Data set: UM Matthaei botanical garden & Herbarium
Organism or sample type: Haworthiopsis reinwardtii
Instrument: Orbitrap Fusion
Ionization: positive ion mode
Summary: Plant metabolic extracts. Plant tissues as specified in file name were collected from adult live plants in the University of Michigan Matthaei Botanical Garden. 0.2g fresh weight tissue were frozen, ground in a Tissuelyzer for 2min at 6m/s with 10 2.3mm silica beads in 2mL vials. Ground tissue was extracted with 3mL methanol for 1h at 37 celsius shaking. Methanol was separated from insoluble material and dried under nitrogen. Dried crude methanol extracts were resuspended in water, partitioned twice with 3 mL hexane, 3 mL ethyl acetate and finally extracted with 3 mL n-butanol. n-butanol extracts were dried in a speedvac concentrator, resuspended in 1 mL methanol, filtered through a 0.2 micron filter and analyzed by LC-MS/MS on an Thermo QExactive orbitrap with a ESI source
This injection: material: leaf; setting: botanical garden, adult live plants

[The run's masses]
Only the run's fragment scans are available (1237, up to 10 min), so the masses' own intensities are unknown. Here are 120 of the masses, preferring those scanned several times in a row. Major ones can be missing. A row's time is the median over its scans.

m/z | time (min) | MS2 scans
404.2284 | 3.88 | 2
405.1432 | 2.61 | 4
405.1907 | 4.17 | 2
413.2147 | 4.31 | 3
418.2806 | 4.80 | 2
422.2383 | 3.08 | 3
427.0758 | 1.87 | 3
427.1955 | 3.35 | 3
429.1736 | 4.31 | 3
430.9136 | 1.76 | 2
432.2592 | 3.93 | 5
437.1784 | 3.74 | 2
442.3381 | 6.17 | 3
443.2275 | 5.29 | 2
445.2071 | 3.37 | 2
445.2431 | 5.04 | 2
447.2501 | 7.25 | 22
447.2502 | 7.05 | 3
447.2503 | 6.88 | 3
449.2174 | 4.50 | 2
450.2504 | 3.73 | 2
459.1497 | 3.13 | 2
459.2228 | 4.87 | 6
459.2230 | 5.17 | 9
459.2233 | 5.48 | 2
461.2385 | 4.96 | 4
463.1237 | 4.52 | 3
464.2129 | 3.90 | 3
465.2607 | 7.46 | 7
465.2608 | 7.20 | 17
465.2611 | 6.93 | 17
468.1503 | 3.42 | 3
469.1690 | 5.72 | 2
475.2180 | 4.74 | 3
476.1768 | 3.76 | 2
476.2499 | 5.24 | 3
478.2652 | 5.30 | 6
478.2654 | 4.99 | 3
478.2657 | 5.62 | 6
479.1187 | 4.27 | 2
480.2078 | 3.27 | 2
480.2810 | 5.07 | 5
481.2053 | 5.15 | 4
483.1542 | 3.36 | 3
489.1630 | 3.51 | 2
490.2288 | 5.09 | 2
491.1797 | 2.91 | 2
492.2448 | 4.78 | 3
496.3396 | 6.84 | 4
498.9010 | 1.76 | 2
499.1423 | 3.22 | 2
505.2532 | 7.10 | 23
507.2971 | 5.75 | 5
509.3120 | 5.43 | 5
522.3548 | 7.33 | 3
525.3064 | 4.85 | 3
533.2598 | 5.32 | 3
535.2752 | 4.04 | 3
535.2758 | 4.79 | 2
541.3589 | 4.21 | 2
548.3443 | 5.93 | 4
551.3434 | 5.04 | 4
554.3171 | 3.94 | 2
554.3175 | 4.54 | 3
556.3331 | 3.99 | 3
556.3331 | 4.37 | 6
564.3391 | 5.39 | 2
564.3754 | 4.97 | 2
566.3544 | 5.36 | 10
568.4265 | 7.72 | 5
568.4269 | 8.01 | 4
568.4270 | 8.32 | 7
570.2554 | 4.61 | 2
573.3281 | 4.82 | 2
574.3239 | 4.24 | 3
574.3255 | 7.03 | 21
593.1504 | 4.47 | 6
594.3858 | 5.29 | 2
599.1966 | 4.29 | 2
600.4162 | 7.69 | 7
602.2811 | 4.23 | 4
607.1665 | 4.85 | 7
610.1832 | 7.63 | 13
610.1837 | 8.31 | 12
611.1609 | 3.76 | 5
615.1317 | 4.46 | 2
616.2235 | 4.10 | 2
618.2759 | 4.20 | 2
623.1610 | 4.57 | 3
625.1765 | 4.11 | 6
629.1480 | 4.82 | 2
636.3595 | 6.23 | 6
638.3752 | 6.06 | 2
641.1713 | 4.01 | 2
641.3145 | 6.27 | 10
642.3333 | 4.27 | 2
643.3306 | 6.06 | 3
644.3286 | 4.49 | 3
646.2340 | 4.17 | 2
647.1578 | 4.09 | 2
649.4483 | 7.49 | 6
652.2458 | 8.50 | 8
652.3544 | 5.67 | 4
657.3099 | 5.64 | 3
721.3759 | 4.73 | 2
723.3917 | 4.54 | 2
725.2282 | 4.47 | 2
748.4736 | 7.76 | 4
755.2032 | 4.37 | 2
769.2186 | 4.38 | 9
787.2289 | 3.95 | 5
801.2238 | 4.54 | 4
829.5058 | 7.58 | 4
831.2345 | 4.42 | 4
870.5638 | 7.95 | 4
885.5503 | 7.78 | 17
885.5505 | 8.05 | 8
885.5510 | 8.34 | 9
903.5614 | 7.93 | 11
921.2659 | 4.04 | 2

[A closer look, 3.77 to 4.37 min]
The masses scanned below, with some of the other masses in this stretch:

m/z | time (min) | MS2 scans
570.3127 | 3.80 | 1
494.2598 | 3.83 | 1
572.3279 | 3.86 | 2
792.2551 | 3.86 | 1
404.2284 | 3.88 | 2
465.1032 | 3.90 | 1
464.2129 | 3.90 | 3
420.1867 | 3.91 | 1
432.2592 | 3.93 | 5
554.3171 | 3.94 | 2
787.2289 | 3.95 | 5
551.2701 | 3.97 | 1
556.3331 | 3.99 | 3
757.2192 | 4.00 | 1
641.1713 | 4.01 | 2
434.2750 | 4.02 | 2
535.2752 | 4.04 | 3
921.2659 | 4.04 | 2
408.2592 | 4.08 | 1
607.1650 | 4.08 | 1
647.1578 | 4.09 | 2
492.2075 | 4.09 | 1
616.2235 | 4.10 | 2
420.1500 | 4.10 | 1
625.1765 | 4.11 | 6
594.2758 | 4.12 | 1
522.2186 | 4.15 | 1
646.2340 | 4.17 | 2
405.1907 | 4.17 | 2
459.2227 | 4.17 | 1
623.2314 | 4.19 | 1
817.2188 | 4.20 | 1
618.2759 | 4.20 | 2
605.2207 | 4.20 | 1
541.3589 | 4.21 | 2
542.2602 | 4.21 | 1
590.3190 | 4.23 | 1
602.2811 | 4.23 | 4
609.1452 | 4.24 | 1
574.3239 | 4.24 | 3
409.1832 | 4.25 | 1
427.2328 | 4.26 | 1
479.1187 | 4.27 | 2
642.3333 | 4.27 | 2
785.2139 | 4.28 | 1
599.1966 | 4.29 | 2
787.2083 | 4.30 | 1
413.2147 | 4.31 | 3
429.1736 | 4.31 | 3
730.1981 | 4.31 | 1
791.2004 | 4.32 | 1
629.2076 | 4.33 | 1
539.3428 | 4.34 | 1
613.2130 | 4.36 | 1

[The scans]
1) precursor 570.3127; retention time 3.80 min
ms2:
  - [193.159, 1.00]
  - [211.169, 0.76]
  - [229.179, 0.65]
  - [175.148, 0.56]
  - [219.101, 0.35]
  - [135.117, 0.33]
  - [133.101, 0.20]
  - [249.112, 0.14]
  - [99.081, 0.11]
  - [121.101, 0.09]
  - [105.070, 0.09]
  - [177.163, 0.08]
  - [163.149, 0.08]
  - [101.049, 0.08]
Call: Likely formula C25H44O13 ([M+NH4]+, ion C25H48NO13+).
Peak assignments: 99.081 = C6H11O+; 105.070 = C8H9+; 121.101 = C9H13+; 133.101 = C10H13+; 135.117 = C10H15+; 163.149 = C12H19+; 175.148 = C13H19+; 193.159 = C13H21O+; 211.169 = C13H23O2+; 219.101 = C13H15O3+; 229.179 = C13H25O3+; 249.112 = C14H17O4+

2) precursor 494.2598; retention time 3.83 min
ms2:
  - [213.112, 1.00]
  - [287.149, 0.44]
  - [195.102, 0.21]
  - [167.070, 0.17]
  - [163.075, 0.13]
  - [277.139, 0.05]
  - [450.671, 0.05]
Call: Likely formula C22H36O11 ([M+NH4]+, ion C22H40NO11+).
Peak assignments: 163.075 = C10H11O2+; 167.070 = C9H11O3+; 195.102 = C11H15O3+; 213.112 = C11H17O4+; 287.149 = C14H23O6+

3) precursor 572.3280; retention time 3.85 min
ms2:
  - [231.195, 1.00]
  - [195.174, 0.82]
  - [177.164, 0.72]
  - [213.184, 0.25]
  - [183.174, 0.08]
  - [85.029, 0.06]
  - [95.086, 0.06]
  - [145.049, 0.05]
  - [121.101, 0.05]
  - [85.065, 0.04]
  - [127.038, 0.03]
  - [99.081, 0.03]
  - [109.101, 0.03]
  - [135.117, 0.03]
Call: Likely formula C25H46O13 ([M+NH4]+, ion C25H50NO13+).
Peak assignments: 85.029 = C4H5O2+; 85.065 = C5H9O+; 95.086 = C7H11+; 121.101 = C9H13+; 145.049 = C6H9O4+; 177.164 = C13H21+; 183.174 = C12H23O+; 195.174 = C13H23O+; 213.184 = C13H25O2+; 231.195 = C13H27O3+

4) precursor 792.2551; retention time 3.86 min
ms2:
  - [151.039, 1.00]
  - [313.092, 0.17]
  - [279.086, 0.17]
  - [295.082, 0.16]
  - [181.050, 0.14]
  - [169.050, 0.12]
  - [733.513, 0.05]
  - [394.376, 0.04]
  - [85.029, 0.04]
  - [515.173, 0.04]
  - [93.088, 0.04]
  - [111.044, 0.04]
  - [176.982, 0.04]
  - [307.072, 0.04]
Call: Likely formula C33H42O21 ([M+NH4]+, ion C33H46NO21+).
Peak assignments: 85.029 = C4H5O2+; 151.039 = C8H7O3+; 169.050 = C8H9O4+; 181.050 = C9H9O4+; 279.086 = C14H15O6+; 295.082 = C14H15O7+; 313.092 = C14H17O8+

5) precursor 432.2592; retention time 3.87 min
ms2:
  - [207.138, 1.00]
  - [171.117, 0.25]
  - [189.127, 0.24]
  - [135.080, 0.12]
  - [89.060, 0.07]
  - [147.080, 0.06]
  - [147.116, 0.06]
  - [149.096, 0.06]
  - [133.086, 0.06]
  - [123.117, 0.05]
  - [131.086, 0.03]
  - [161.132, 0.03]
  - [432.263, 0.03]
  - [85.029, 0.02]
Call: Likely formula C21H34O8 ([M+NH4]+, ion C21H38NO8+). A better scan would help confirm this.
Peak assignments: 89.060 = C4H9O2+; 123.117 = C9H15+; 133.086 = C6H13O3+; 135.080 = C9H11O+; 147.080 = C10H11O+; 147.116 = C11H15+; 149.096 = C10H13O+; 171.117 = C13H15+; 189.127 = C13H17O+; 207.138 = C13H19O2+; 432.263 = C21H38NO8+ (precursor)

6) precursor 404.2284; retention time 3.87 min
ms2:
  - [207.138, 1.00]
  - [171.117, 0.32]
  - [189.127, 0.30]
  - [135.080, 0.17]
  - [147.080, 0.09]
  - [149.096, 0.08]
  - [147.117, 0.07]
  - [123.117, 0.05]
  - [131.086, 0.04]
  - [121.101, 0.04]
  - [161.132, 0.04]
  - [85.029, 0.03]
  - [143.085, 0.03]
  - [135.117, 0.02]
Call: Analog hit: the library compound | CC(=O)CCC1=C(C)C(OC2OC(CO)C(O)C(O)C2O)C(O)CC1(C)C | [M+NH4]+ | delta -2.0157 | -H2. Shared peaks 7, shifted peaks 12. Likely C19H30O8, observed as [M+NH4]+. The link is tentative.
Peak assignments: 85.029 = C4H5O2+; 121.101 = C9H13+; 131.086 = C10H11+; 135.080 = C9H11O+; 135.117 = C10H15+; 143.085 = C11H11+; 147.080 = C10H11O+; 147.117 = C11H15+; 149.096 = C10H13O+; 161.132 = C12H17+; 171.117 = C13H15+; 189.127 = C13H17O+; 207.138 = C13H19O2+

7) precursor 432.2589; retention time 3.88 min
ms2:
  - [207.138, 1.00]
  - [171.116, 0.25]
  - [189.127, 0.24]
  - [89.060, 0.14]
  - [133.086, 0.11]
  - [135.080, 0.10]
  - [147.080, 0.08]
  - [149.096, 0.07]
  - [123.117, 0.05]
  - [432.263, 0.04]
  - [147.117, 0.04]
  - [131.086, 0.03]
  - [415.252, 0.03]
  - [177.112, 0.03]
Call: Likely formula C21H34O8 ([M+NH4]+, ion C21H38NO8+).
Peak assignments: 89.060 = C4H9O2+; 123.117 = C9H15+; 133.086 = C6H13O3+; 135.080 = C9H11O+; 147.080 = C10H11O+; 149.096 = C10H13O+; 171.116 = C13H15+; 189.127 = C13H17O+; 207.138 = C13H19O2+; 432.263 = C21H38NO8+ (precursor)

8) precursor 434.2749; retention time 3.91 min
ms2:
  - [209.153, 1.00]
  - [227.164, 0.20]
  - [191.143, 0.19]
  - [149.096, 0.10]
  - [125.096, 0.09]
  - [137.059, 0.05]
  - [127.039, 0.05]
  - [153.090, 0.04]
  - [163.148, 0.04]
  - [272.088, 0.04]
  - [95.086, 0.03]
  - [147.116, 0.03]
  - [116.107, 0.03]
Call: Likely formula C21H36O8 ([M+NH4]+, ion C21H40NO8+).
Peak assignments: 125.096 = C8H13O+; 127.039 = C6H7O3+; 137.059 = C8H9O2+; 149.096 = C10H13O+; 191.143 = C13H19O+; 209.153 = C13H21O2+; 227.164 = C13H23O3+

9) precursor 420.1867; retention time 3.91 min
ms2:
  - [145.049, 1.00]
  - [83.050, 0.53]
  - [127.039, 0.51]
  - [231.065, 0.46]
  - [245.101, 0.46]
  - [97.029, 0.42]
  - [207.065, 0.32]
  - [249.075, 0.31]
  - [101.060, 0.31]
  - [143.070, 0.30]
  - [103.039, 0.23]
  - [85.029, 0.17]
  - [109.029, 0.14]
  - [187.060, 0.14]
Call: Likely formula C18H26O10 ([M+NH4]+, ion C18H30NO10+).
Peak assignments: 83.050 = C5H7O+; 85.029 = C4H5O2+; 97.029 = C5H5O2+; 101.060 = C5H9O2+; 103.039 = C4H7O3+; 109.029 = C6H5O2+; 127.039 = C6H7O3+; 143.070 = C7H11O3+; 145.049 = C6H9O4+; 187.060 = C8H11O5+; 207.065 = C11H11O4+; 231.065 = C13H11O4+; 245.101 = C11H17O6+

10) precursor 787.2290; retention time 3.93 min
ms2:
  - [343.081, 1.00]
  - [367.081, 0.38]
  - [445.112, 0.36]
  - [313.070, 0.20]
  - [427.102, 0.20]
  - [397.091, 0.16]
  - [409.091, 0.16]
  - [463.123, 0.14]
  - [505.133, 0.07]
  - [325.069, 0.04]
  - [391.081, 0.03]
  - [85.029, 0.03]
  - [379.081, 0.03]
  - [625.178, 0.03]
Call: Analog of Swertiajaponin (COc1cc2oc(-c3ccc(O)c(O)c3)cc(=O)c2c(O)c1C1OC(CO)C(O)C(O)C1O); mass difference +324.1056, +C12H20O10. (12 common, 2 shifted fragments) So [M+H]+ of C34H42O21. The formula is firmer than the structure.
Peak assignments: 313.070 = C17H13O6+; 343.081 = C18H15O7+; 367.081 = C20H15O7+; 379.081 = C21H15O7+; 391.081 = C22H15O7+; 397.091 = C21H17O8+; 409.091 = C22H17O8+; 427.102 = C22H19O9+; 445.112 = C22H21O10+; 463.123 = C22H23O11+; 625.178 = C28H33O16+

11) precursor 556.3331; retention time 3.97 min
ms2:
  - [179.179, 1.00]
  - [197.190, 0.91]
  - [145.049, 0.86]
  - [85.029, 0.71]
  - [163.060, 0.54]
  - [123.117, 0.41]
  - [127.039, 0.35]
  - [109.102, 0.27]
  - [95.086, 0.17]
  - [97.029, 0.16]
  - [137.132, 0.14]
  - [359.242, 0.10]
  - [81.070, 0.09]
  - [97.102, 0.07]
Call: Tentatively CC(CCC1C(C)CC(OC2OC(CO)C(O)C(O)C2O)CC1(C)C)OC1OC(CO)C(O)C(O)C1O or a related isomer (C25H46O12, [M+NH4]+).
Peak assignments: 81.070 = C6H9+; 85.029 = C4H5O2+; 95.086 = C7H11+; 97.029 = C5H5O2+; 97.102 = C7H13+; 109.102 = C8H13+; 123.117 = C9H15+; 127.039 = C6H7O3+; 137.132 = C10H17+; 145.049 = C6H9O4+; 163.060 = C6H11O5+; 179.179 = C13H23+; 197.190 = C13H25O+; 359.242 = C19H35O6+

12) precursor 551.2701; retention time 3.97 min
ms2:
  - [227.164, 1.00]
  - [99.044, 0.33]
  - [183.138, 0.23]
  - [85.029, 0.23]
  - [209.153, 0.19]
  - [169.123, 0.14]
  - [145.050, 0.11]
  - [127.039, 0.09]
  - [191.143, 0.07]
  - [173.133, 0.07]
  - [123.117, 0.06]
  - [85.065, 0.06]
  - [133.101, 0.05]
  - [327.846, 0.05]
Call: Likely formula C25H42O13 ([M+H]+, ion C25H43O13+).
Peak assignments: 85.029 = C4H5O2+; 85.065 = C5H9O+; 99.044 = C5H7O2+; 123.117 = C9H15+; 127.039 = C6H7O3+; 133.101 = C10H13+; 145.050 = C6H9O4+; 169.123 = C10H17O2+; 173.133 = C13H17+; 183.138 = C11H19O2+; 191.143 = C13H19O+; 209.153 = C13H21O2+; 227.164 = C13H23O3+

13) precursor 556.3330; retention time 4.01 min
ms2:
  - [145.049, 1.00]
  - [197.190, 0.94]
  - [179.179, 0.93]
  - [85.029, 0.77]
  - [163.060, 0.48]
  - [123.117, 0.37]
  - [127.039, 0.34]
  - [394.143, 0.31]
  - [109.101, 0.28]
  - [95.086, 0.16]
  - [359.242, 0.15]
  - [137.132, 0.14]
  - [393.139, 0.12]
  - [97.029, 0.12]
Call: Tentatively CC(CCC1C(C)CC(OC2OC(CO)C(O)C(O)C2O)CC1(C)C)OC1OC(CO)C(O)C(O)C1O or a related isomer (C25H46O12, [M+NH4]+).
Peak assignments: 85.029 = C4H5O2+; 95.086 = C7H11+; 97.029 = C5H5O2+; 109.101 = C8H13+; 123.117 = C9H15+; 127.039 = C6H7O3+; 137.132 = C10H17+; 145.049 = C6H9O4+; 163.060 = C6H11O5+; 179.179 = C13H23+; 197.190 = C13H25O+; 359.242 = C19H35O6+

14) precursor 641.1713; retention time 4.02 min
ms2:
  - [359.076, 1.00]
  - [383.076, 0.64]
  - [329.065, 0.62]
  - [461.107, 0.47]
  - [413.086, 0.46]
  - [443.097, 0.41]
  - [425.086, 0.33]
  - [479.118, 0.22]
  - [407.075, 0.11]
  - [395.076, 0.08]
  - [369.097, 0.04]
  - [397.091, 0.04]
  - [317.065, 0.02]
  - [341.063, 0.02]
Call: Likely formula C28H32O17 ([M+H]+, ion C28H33O17+). Class: Flavonoids.
Peak assignments: 329.065 = C17H13O7+; 359.076 = C18H15O8+; 369.097 = C20H17O7+; 383.076 = C20H15O8+; 413.086 = C21H17O9+; 443.097 = C22H19O10+; 461.107 = C22H21O11+; 479.118 = C22H23O12+

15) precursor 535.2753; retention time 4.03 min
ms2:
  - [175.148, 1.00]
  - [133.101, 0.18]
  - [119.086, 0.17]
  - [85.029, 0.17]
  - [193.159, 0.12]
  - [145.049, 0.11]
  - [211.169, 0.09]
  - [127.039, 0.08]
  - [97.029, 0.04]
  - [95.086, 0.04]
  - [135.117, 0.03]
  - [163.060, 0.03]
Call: Composition C25H43O12+; not identified further.
Peak assignments: 85.029 = C4H5O2+; 97.029 = C5H5O2+; 119.086 = C9H11+; 127.039 = C6H7O3+; 133.101 = C10H13+; 145.049 = C6H9O4+; 175.148 = C13H19+; 193.159 = C13H21O+; 211.169 = C13H23O2+

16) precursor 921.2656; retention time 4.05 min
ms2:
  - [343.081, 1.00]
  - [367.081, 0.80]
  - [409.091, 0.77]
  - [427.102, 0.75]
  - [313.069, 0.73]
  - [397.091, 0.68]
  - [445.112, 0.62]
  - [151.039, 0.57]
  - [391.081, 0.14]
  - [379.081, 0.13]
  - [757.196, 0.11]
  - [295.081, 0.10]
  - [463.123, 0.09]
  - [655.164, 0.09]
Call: Likely formula C42H48O23 ([M+H]+, ion C42H49O23+).
Peak assignments: 151.039 = C8H7O3+; 295.081 = C14H15O7+; 343.081 = C18H15O7+; 367.081 = C20H15O7+; 379.081 = C21H15O7+; 391.081 = C22H15O7+; 397.091 = C21H17O8+; 409.091 = C22H17O8+; 427.102 = C22H19O9+; 445.112 = C22H21O10+; 463.123 = C22H23O11+; 655.164 = C32H31O15+; 757.196 = C36H37O18+

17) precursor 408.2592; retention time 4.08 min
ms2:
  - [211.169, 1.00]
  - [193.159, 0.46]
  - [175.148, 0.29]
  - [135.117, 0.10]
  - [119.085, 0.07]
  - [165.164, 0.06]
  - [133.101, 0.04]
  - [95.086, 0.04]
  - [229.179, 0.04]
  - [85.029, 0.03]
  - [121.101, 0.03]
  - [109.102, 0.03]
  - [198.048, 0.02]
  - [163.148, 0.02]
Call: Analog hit: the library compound | CC(=O)CCC1=C(C)C(OC2OC(CO)C(O)C(O)C2O)C(O)CC1(C)C | [M+NH4]+ | delta +2.0157 | +H2. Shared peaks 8, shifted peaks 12. Ion C19H38NO8+, neutral C19H34O8. The formula is firmer than the structure.
Peak assignments: 85.029 = C4H5O2+; 95.086 = C7H11+; 109.102 = C8H13+; 119.085 = C9H11+; 121.101 = C9H13+; 133.101 = C10H13+; 135.117 = C10H15+; 163.148 = C12H19+; 165.164 = C12H21+; 175.148 = C13H19+; 193.159 = C13H21O+; 211.169 = C13H23O2+; 229.179 = C13H25O3+

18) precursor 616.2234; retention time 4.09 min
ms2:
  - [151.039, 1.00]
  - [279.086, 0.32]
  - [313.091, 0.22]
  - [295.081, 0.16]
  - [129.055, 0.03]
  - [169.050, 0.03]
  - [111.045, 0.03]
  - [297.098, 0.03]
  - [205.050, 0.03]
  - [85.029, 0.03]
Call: Likely formula C27H34O15 ([M+NH4]+, ion C27H38NO15+). Class: Tannins.
Peak assignments: 151.039 = C8H7O3+; 279.086 = C14H15O6+; 295.081 = C14H15O7+; 313.091 = C14H17O8+

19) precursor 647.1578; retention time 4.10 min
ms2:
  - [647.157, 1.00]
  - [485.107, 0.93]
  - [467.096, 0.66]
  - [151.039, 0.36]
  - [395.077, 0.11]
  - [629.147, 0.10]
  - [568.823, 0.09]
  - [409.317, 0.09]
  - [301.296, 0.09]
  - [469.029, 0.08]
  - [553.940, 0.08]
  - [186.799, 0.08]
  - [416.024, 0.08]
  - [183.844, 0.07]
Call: Likely formula C28H32O16 ([M+Na]+, ion C28H32NaO16+).
Peak assignments: 151.039 = C8H7O3+; 395.077 = C21H15O8+; 467.096 = C22H20NaO10+; 485.107 = C22H22NaO11+; 629.147 = C28H30NaO15+; 647.157 = C28H32NaO16+ (precursor)
Chance of each structure for C28H32O16 [M+Na]+: 7-O-glucosylisoscoparin, COc1cc(-c2cc(=O)c3c(O)c(C4OC(CO)C(O)C(O)C4O)c(OC4OC(CO)C(O)C(O)C4O)cc3o2)ccc1O (0.10); Isoscoparin 2''-O-glucoside, COc1cc(-c2cc(=O)c3c(O)c(C4OC(CO)C(O)C(O)C4OC4OC(CO)C(O)C(O)C4O)c(O)cc3o2)ccc1O (0.03); none of these (0.87)

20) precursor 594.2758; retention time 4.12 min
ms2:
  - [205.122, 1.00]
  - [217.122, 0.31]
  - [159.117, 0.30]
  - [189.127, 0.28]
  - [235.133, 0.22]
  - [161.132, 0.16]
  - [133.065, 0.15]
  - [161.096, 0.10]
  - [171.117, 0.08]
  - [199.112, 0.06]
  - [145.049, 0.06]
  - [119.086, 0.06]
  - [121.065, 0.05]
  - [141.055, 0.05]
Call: Likely formula C26H40O14 ([M+NH4]+, ion C26H44NO14+).
Peak assignments: 119.086 = C9H11+; 121.065 = C8H9O+; 133.065 = C9H9O+; 141.055 = C7H9O3+; 145.049 = C6H9O4+; 159.117 = C12H15+; 161.096 = C11H13O+; 161.132 = C12H17+; 171.117 = C13H15+; 189.127 = C13H17O+; 199.112 = C14H15O+; 205.122 = C13H17O2+; 217.122 = C14H17O2+; 235.133 = C14H19O3+

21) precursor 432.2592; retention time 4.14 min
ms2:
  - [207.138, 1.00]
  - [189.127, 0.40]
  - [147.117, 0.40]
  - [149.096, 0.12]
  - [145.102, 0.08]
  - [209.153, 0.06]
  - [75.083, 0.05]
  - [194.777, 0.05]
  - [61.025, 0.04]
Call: Likely formula C21H34O8 ([M+NH4]+, ion C21H38NO8+).
Peak assignments: 145.102 = C11H13+; 147.117 = C11H15+; 149.096 = C10H13O+; 189.127 = C13H17O+; 207.138 = C13H19O2+; 209.153 = C13H21O2+

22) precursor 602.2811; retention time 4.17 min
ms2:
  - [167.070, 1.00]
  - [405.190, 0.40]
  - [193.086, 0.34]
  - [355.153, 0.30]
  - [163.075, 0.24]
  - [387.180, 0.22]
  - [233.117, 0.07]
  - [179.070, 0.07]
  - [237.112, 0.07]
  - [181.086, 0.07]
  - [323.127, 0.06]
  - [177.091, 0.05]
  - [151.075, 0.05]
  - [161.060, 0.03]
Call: Tentatively COc1cc(CC(CO)C(COC2OC(CO)C(O)C(O)C2O)Cc2cc(OC)c(O)c(OC)c2)cc(OC)c1O or a related isomer (C28H40O13, [M+NH4]+). Class: Lignan glycosides.
Peak assignments: 151.075 = C9H11O2+; 163.075 = C10H11O2+; 167.070 = C9H11O3+; 177.091 = C11H13O2+; 179.070 = C10H11O3+; 181.086 = C10H13O3+; 193.086 = C11H13O3+; 233.117 = C14H17O3+; 237.112 = C13H17O4+; 323.127 = C20H19O4+; 405.190 = C22H29O7+
Chance of each structure for C28H40O13 [M+NH4]+: COc1cc(CC(CO)C(COC2OC(CO)C(O)C(O)C2O)Cc2cc(OC)c(O)c(OC)c2)cc(OC)c1O (0.23); COCC(Cc1cc(OC)c(O)c(OC)c1)C(COC1OC(CO)C(O)C(O)C1O)Cc1cc(O)c(O)c(OC)c1 (0.04); COc1cc(CC(CO)C(CO)Cc2cc(OC)c(OC3OC(CO)C(O)C(O)C3O)c(OC)c2)cc(OC)c1O (0.03); none of these (0.70)

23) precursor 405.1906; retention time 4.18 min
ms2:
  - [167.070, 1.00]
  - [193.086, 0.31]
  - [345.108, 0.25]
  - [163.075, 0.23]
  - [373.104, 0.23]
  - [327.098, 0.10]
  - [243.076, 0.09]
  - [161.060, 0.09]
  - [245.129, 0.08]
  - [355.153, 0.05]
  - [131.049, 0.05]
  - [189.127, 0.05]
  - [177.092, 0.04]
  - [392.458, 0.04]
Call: Likely formula C22H28O7 ([M+H]+, ion C22H29O7+).
Peak assignments: 131.049 = C9H7O+; 161.060 = C10H9O2+; 163.075 = C10H11O2+; 167.070 = C9H11O3+; 177.092 = C11H13O2+; 189.127 = C13H17O+; 193.086 = C11H13O3+; 355.153 = C21H23O5+
Chance of each structure for C22H28O7 [M+H]+: COc1cc(CCC(=O)CC(O)CCc2cc(OC)c(O)c(OC)c2)ccc1O (0.21); none of these (0.79)

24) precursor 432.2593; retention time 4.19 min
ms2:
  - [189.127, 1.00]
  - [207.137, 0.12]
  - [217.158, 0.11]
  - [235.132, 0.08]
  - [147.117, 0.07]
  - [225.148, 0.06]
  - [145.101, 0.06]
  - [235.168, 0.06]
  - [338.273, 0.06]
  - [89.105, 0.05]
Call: Likely formula C21H34O8 ([M+NH4]+, ion C21H38NO8+). A better scan would help confirm this.
Peak assignments: 145.101 = C11H13+; 147.117 = C11H15+; 189.127 = C13H17O+; 207.137 = C13H19O2+; 217.158 = C15H21O+; 225.148 = C13H21O3+; 235.132 = C14H19O3+

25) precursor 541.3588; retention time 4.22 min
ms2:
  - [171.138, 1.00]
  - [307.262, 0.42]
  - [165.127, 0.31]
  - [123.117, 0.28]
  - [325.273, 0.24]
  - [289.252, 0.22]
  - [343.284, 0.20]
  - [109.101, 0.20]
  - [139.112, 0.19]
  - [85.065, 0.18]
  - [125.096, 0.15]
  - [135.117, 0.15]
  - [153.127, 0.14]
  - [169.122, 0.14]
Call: Likely formula C26H52O11 ([M+H]+, ion C26H53O11+).
Peak assignments: 85.065 = C5H9O+; 109.101 = C8H13+; 123.117 = C9H15+; 125.096 = C8H13O+; 135.117 = C10H15+; 139.112 = C9H15O+; 153.127 = C10H17O+; 165.127 = C11H17O+; 169.122 = C10H17O2+; 171.138 = C10H19O2+; 289.252 = C20H33O+; 343.284 = C20H39O4+

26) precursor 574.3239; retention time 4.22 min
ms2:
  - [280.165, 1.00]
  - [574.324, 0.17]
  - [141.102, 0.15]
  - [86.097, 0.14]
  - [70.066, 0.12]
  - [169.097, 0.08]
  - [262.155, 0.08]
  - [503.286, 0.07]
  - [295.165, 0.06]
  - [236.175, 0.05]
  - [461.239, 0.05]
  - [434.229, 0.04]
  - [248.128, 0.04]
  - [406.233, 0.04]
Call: Likely formula C29H43N5O7 ([M+H]+, ion C29H44N5O7+). Class: Polypeptides.
Peak assignments: 70.066 = C4H8N+; 86.097 = C5H12N+; 141.102 = C7H13N2O+; 169.097 = C8H13N2O2+; 236.175 = C13H22N3O+; 248.128 = C14H18NO3+; 262.155 = C14H20N3O2+; 280.165 = C14H22N3O3+; 295.165 = C15H23N2O4+; 434.229 = C22H32N3O6+; 461.239 = C23H33N4O6+; 503.286 = C26H39N4O6+; 574.324 = C29H44N5O7+ (precursor)

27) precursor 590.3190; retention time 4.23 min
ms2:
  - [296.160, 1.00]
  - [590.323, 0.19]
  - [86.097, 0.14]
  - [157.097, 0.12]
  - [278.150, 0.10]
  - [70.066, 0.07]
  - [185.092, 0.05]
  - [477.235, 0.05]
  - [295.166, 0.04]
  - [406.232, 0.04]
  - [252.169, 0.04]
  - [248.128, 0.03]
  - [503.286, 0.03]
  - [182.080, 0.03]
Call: Small ions: 86.097 C5H12N+, 70.066 C4H8N+.

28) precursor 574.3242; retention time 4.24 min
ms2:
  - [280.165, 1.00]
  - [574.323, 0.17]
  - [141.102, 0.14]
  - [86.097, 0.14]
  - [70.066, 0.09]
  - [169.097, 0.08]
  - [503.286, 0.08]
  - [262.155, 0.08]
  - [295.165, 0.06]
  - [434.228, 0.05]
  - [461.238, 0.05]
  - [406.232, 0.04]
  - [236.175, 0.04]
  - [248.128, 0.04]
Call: Likely formula C29H43N5O7 ([M+H]+, ion C29H44N5O7+). Class: Polypeptides.
Peak assignments: 70.066 = C4H8N+; 86.097 = C5H12N+; 141.102 = C7H13N2O+; 169.097 = C8H13N2O2+; 262.155 = C14H20N3O2+; 280.165 = C14H22N3O3+; 295.165 = C15H23N2O4+; 406.232 = C16H32N5O7+; 434.228 = C22H32N3O6+; 461.238 = C23H33N4O6+; 503.286 = C26H39N4O6+; 574.323 = C29H44N5O7+ (precursor)

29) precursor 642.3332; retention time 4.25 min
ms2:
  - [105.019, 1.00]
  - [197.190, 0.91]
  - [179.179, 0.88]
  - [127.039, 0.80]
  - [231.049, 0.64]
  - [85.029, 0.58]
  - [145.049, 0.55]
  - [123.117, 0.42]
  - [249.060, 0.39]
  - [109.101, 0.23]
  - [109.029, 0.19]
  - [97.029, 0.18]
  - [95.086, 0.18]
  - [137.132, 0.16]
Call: Likely formula C28H48O15 ([M+NH4]+, ion C28H52NO15+). Class: Prenol lipids.
Peak assignments: 85.029 = C4H5O2+; 95.086 = C7H11+; 97.029 = C5H5O2+; 105.019 = C3H5O4+; 109.029 = C6H5O2+; 109.101 = C8H13+; 123.117 = C9H15+; 127.039 = C6H7O3+; 137.132 = C10H17+; 145.049 = C6H9O4+; 179.179 = C13H23+; 197.190 = C13H25O+; 231.049 = C9H11O7+; 249.060 = C9H13O8+

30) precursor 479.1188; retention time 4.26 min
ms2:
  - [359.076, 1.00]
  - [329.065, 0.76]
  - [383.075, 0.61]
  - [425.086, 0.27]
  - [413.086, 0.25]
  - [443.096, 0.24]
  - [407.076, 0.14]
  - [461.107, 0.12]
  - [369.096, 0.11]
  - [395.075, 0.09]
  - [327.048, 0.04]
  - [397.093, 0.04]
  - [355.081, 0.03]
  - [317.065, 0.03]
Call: Composition C22H23O12+; not identified further. Class: Flavonoids.
Peak assignments: 329.065 = C17H13O7+; 359.076 = C18H15O8+; 369.096 = C20H17O7+; 383.075 = C20H15O8+; 395.075 = C21H15O8+; 397.093 = C21H17O8+; 407.076 = C22H15O8+; 413.086 = C21H17O9+; 425.086 = C22H17O9+; 443.096 = C22H19O10+; 461.107 = C22H21O11+

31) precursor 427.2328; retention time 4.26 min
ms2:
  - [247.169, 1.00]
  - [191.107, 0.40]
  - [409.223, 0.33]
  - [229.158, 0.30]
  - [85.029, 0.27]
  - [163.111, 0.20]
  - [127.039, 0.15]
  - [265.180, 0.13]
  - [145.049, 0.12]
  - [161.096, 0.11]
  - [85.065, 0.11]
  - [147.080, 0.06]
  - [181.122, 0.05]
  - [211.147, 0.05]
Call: Likely formula C22H34O8 ([M+H]+, ion C22H35O8+).
Peak assignments: 85.029 = C4H5O2+; 85.065 = C5H9O+; 127.039 = C6H7O3+; 145.049 = C6H9O4+; 147.080 = C10H11O+; 161.096 = C11H13O+; 163.111 = C11H15O+; 181.122 = C11H17O2+; 191.107 = C12H15O2+; 229.158 = C16H21O+; 247.169 = C16H23O2+; 265.180 = C16H25O3+; 409.223 = C22H33O7+

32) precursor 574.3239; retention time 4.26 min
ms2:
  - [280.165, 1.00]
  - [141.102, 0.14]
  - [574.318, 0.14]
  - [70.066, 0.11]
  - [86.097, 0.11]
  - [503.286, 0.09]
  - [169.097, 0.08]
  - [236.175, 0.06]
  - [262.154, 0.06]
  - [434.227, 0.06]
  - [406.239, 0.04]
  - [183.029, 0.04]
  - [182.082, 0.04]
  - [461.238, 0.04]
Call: Likely formula C29H43N5O7 ([M+H]+, ion C29H44N5O7+). Class: Polypeptides.
Peak assignments: 70.066 = C4H8N+; 86.097 = C5H12N+; 141.102 = C7H13N2O+; 169.097 = C8H13N2O2+; 182.082 = C9H12NO3+; 183.029 = C8H7O5+; 236.175 = C13H22N3O+; 262.154 = C14H20N3O2+; 280.165 = C14H22N3O3+; 406.239 = C26H32NO3+; 434.227 = C22H32N3O6+; 461.238 = C23H33N4O6+; 503.286 = C26H39N4O6+; 574.318 = C29H44N5O7+ (precursor)

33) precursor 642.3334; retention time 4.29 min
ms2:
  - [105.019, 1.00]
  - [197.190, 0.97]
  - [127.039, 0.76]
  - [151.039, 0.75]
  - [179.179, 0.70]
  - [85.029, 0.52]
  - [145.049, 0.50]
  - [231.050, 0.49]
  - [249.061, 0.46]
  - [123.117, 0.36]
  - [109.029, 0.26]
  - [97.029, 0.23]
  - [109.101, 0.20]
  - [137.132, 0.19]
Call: Likely formula C28H48O15 ([M+NH4]+, ion C28H52NO15+). Class: Prenol lipids.
Peak assignments: 85.029 = C4H5O2+; 97.029 = C5H5O2+; 105.019 = C3H5O4+; 109.029 = C6H5O2+; 109.101 = C8H13+; 123.117 = C9H15+; 127.039 = C6H7O3+; 137.132 = C10H17+; 145.049 = C6H9O4+; 151.039 = C8H7O3+; 179.179 = C13H23+; 197.190 = C13H25O+; 231.050 = C9H11O7+; 249.061 = C9H13O8+

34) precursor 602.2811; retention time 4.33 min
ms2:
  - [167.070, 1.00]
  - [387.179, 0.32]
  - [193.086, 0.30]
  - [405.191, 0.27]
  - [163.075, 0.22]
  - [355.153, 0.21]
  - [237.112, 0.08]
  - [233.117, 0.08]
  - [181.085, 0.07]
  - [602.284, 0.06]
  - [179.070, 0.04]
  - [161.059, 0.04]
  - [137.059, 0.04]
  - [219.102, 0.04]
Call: Tentatively COc1cc(CC(CO)C(COC2OC(CO)C(O)C(O)C2O)Cc2cc(OC)c(O)c(OC)c2)cc(OC)c1O or a related isomer (C28H40O13, [M+NH4]+). Class: Lignan glycosides.
Peak assignments: 161.059 = C10H9O2+; 163.075 = C10H11O2+; 167.070 = C9H11O3+; 179.070 = C10H11O3+; 181.085 = C10H13O3+; 193.086 = C11H13O3+; 233.117 = C14H17O3+; 237.112 = C13H17O4+; 405.191 = C22H29O7+; 602.284 = C28H44NO13+ (precursor)
Chance of each structure for C28H40O13 [M+NH4]+: COc1cc(CC(CO)C(COC2OC(CO)C(O)C(O)C2O)Cc2cc(OC)c(O)c(OC)c2)cc(OC)c1O (0.23); COCC(Cc1cc(OC)c(O)c(OC)c1)C(COC1OC(CO)C(O)C(O)C1O)Cc1cc(O)c(O)c(OC)c1 (0.04); COc1cc(CC(CO)C(CO)Cc2cc(OC)c(OC3OC(CO)C(O)C(O)C3O)c(OC)c2)cc(OC)c1O (0.03); none of these (0.70)

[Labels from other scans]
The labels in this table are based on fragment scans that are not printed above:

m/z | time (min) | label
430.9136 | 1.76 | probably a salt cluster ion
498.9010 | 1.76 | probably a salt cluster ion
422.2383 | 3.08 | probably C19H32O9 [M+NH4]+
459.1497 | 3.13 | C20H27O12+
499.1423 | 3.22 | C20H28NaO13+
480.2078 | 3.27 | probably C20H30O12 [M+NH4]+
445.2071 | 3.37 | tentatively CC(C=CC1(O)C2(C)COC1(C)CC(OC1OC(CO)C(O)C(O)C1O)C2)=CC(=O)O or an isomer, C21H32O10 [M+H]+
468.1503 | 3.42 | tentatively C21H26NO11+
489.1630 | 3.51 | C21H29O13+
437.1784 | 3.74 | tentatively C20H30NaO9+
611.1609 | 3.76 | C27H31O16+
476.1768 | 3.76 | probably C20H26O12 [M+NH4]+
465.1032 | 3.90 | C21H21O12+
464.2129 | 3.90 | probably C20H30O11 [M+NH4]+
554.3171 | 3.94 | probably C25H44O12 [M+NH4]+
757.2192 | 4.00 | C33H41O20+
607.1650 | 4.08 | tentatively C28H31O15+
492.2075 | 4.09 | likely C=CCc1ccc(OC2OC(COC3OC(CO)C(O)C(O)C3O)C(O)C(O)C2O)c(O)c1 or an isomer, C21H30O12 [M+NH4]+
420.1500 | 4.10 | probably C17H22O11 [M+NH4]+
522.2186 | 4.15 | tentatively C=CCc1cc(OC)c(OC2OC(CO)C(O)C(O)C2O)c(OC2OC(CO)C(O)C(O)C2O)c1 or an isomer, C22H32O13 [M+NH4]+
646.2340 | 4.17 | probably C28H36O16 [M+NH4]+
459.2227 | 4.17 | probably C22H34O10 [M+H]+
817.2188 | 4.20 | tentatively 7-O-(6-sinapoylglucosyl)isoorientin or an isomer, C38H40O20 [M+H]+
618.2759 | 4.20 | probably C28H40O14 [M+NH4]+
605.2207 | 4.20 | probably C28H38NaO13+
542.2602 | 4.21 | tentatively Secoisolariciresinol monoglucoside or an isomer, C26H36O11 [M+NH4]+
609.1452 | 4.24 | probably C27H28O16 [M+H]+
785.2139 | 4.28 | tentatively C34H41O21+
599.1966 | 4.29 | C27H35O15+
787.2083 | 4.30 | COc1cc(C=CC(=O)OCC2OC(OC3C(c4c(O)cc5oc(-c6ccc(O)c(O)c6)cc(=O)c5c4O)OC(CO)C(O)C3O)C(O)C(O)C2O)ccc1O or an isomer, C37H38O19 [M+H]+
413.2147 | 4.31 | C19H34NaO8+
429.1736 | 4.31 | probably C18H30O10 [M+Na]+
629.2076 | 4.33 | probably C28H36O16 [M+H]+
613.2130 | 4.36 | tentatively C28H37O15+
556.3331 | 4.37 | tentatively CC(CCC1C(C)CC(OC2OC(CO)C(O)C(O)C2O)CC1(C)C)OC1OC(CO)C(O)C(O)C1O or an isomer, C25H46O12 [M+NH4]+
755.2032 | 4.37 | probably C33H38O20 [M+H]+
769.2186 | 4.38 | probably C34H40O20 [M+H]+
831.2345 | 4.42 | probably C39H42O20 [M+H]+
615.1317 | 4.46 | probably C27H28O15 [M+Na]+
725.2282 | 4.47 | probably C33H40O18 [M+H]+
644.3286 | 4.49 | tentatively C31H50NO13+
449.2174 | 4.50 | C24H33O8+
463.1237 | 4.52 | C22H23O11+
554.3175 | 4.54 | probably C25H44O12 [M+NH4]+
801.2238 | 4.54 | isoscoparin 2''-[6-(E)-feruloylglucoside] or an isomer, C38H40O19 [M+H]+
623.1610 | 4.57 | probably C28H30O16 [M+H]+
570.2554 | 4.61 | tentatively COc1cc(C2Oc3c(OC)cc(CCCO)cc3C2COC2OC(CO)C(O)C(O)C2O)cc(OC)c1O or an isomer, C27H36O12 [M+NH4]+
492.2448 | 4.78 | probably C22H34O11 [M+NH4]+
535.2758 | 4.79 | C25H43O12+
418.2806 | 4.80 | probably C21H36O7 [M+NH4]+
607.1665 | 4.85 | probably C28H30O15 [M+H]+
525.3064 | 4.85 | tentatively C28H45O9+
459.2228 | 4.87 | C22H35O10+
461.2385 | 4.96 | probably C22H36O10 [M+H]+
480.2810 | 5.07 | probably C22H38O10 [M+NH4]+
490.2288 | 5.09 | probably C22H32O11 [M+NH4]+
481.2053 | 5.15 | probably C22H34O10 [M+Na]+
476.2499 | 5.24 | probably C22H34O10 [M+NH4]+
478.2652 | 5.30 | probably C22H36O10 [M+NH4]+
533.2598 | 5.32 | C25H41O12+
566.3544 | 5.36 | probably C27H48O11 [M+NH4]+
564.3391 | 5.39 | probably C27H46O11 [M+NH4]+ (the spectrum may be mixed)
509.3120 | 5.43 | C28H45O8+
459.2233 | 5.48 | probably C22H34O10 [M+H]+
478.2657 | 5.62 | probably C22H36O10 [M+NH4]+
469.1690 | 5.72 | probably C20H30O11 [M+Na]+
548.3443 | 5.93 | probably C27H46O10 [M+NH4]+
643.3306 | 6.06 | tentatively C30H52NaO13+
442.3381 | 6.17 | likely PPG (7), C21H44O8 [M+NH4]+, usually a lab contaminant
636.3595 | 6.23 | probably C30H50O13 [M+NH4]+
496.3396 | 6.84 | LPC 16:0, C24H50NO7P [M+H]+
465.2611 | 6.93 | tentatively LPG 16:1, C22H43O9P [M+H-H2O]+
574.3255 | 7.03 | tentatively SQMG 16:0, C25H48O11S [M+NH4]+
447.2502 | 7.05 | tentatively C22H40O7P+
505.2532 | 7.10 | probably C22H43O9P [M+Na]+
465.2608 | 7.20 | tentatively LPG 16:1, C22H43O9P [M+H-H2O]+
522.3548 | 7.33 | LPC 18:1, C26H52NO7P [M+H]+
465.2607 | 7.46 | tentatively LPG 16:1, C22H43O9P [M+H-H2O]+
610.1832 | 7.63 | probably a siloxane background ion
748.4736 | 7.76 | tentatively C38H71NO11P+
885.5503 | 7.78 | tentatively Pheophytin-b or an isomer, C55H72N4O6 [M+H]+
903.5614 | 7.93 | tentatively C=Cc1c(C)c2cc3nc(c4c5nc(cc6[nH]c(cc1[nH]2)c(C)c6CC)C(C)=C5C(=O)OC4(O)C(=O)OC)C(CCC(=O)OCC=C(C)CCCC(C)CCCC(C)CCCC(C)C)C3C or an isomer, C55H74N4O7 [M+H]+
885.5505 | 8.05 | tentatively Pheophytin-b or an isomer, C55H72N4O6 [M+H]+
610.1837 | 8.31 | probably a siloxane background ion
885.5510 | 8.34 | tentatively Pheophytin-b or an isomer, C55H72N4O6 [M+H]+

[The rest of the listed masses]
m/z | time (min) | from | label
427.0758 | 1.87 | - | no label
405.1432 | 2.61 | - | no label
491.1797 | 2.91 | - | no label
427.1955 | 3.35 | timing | probably [M+H-H2O]+ of the molecule that gives 445.2071 (C21H32O10)
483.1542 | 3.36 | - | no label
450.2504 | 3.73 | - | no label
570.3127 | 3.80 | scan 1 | probably C25H44O13 [M+NH4]+
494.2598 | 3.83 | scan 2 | probably C22H36O11 [M+NH4]+
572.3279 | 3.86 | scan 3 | probably C25H46O13 [M+NH4]+
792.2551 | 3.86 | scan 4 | probably C33H42O21 [M+NH4]+
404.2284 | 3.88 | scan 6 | probably C19H30O8 [M+NH4]+
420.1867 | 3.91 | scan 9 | probably C18H26O10 [M+NH4]+
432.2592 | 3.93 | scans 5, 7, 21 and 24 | probably C21H34O8 [M+NH4]+
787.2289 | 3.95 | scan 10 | probably C34H42O21 [M+H]+
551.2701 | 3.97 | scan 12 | probably C25H42O13 [M+H]+
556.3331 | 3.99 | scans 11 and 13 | tentatively CC(CCC1C(C)CC(OC2OC(CO)C(O)C(O)C2O)CC1(C)C)OC1OC(CO)C(O)C(O)C1O or an isomer, C25H46O12 [M+NH4]+
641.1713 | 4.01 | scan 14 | probably C28H32O17 [M+H]+
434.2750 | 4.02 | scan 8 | probably C21H36O8 [M+NH4]+
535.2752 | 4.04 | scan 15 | C25H43O12+
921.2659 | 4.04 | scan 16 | probably C42H48O23 [M+H]+
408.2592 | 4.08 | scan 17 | probably C19H34O8 [M+NH4]+
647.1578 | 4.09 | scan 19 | probably C28H32O16 [M+Na]+
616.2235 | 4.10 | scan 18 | probably C27H34O15 [M+NH4]+
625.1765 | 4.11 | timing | probably [M+H]+ of the molecule that gives 647.1578 (C28H32O16)
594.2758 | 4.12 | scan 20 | probably C26H40O14 [M+NH4]+
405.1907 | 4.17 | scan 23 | probably C22H28O7 [M+H]+
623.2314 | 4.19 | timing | probably [M+Na]+ of the molecule that gives 618.2759 (C28H40O14)
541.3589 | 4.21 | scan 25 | probably C26H52O11 [M+H]+
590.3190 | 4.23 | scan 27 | no label
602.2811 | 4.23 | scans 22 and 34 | tentatively COc1cc(CC(CO)C(COC2OC(CO)C(O)C(O)C2O)Cc2cc(OC)c(O)c(OC)c2)cc(OC)c1O or an isomer, C28H40O13 [M+NH4]+
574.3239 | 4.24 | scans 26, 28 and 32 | probably C29H43N5O7 [M+H]+
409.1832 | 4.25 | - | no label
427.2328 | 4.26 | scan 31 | probably C22H34O8 [M+H]+
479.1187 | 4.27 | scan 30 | C22H23O12+
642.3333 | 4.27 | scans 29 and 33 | probably C28H48O15 [M+NH4]+
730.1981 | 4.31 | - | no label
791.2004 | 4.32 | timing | probably [M+Na]+ of the molecule that gives 769.2186 (C34H40O20)
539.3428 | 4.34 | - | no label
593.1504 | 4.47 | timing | probably [M+H]+ of the molecule that gives 615.1317 (C27H28O15)
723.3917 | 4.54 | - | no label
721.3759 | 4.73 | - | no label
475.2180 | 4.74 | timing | probably [M+H]+ of the molecule that gives 492.2448 (C22H34O11)
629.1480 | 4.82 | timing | probably [M+Na]+ of the molecule that gives 607.1665 (C28H30O15)
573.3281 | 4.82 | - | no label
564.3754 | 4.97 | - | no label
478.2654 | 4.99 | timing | probably [M+NH4]+ of the molecule that gives 461.2385 (C22H36O10)
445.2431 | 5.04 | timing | probably [M+H-H2O]+ of the molecule that gives 480.2810 (C22H38O10)
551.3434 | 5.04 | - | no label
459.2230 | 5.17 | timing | probably [M+H]+ of the molecule that gives 476.2499 (C22H34O10)
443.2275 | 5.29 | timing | probably [M+H-H2O]+ of the molecule that gives 478.2652 (C22H36O10)
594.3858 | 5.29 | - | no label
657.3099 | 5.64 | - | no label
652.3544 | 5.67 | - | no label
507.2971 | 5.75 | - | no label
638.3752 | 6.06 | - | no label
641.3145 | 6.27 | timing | probably [M+Na]+ of the molecule that gives 636.3595 (C30H50O13)
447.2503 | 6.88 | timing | probably [M+H-2H2O]+ of the molecule that gives 465.2611 (tentatively LPG 16:1)
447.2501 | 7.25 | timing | probably [M+H-2H2O]+ of the molecule that gives 465.2608 (tentatively LPG 16:1)
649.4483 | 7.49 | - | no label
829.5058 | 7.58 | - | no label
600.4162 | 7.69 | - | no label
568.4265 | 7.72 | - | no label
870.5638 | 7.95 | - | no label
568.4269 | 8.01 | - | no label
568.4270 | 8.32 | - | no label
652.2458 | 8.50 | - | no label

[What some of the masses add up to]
- At 3.37 min, 2 masses probably come from one molecule, tentatively CC(C=CC1(O)C2(C)COC1(C)CC(OC1OC(CO)C(O)C(O)C1O)C2)=CC(=O)O or an isomer (C21H32O10): 445.2071 [M+H]+ and 427.1955 [M+H-H2O]+.
- At 4.09 min, 2 masses probably come from one molecule, C28H32O16: 647.1578 [M+Na]+ and 625.1765 [M+H]+.
- At 4.20 min, 2 masses probably come from one molecule, C28H40O14: 618.2759 [M+NH4]+ and 623.2314 [M+Na]+.
- At 4.38 min, 2 masses probably come from one molecule, C34H40O20: 769.2186 [M+H]+ and 791.2004 [M+Na]+.
- At 4.46 min, 2 masses probably come from one molecule, C27H28O15: 615.1317 [M+Na]+ and 593.1504 [M+H]+.
- At 4.78 min, 2 masses probably come from one molecule, C22H34O11: 492.2448 [M+NH4]+ and 475.2180 [M+H]+.
- At 4.85 min, 2 masses probably come from one molecule, C28H30O15: 607.1665 [M+H]+ and 629.1480 [M+Na]+.
- At 4.96 min, 2 masses probably come from one molecule, C22H36O10: 461.2385 [M+H]+ and 478.2654 [M+NH4]+.
- At 5.07 min, 2 masses probably come from one molecule, C22H38O10: 480.2810 [M+NH4]+ and 445.2431 [M+H-H2O]+.
- At 5.24 min, 2 masses probably come from one molecule, C22H34O10: 476.2499 [M+NH4]+ and 459.2230 [M+H]+.
- At 5.30 min, 2 masses probably come from one molecule, C22H36O10: 478.2652 [M+NH4]+ and 443.2275 [M+H-H2O]+.
- At 6.23 min, 2 masses probably come from one molecule, C30H50O13: 636.3595 [M+NH4]+ and 641.3145 [M+Na]+.
- At 6.93 min, 2 masses probably come from one molecule, tentatively LPG 16:1 (C22H43O9P): 465.2611 [M+H-H2O]+ and 447.2503 [M+H-2H2O]+.
- At 7.20 min, 2 masses probably come from one molecule, tentatively LPG 16:1 (C22H43O9P): 465.2608 [M+H-H2O]+ and 447.2501 [M+H-2H2O]+.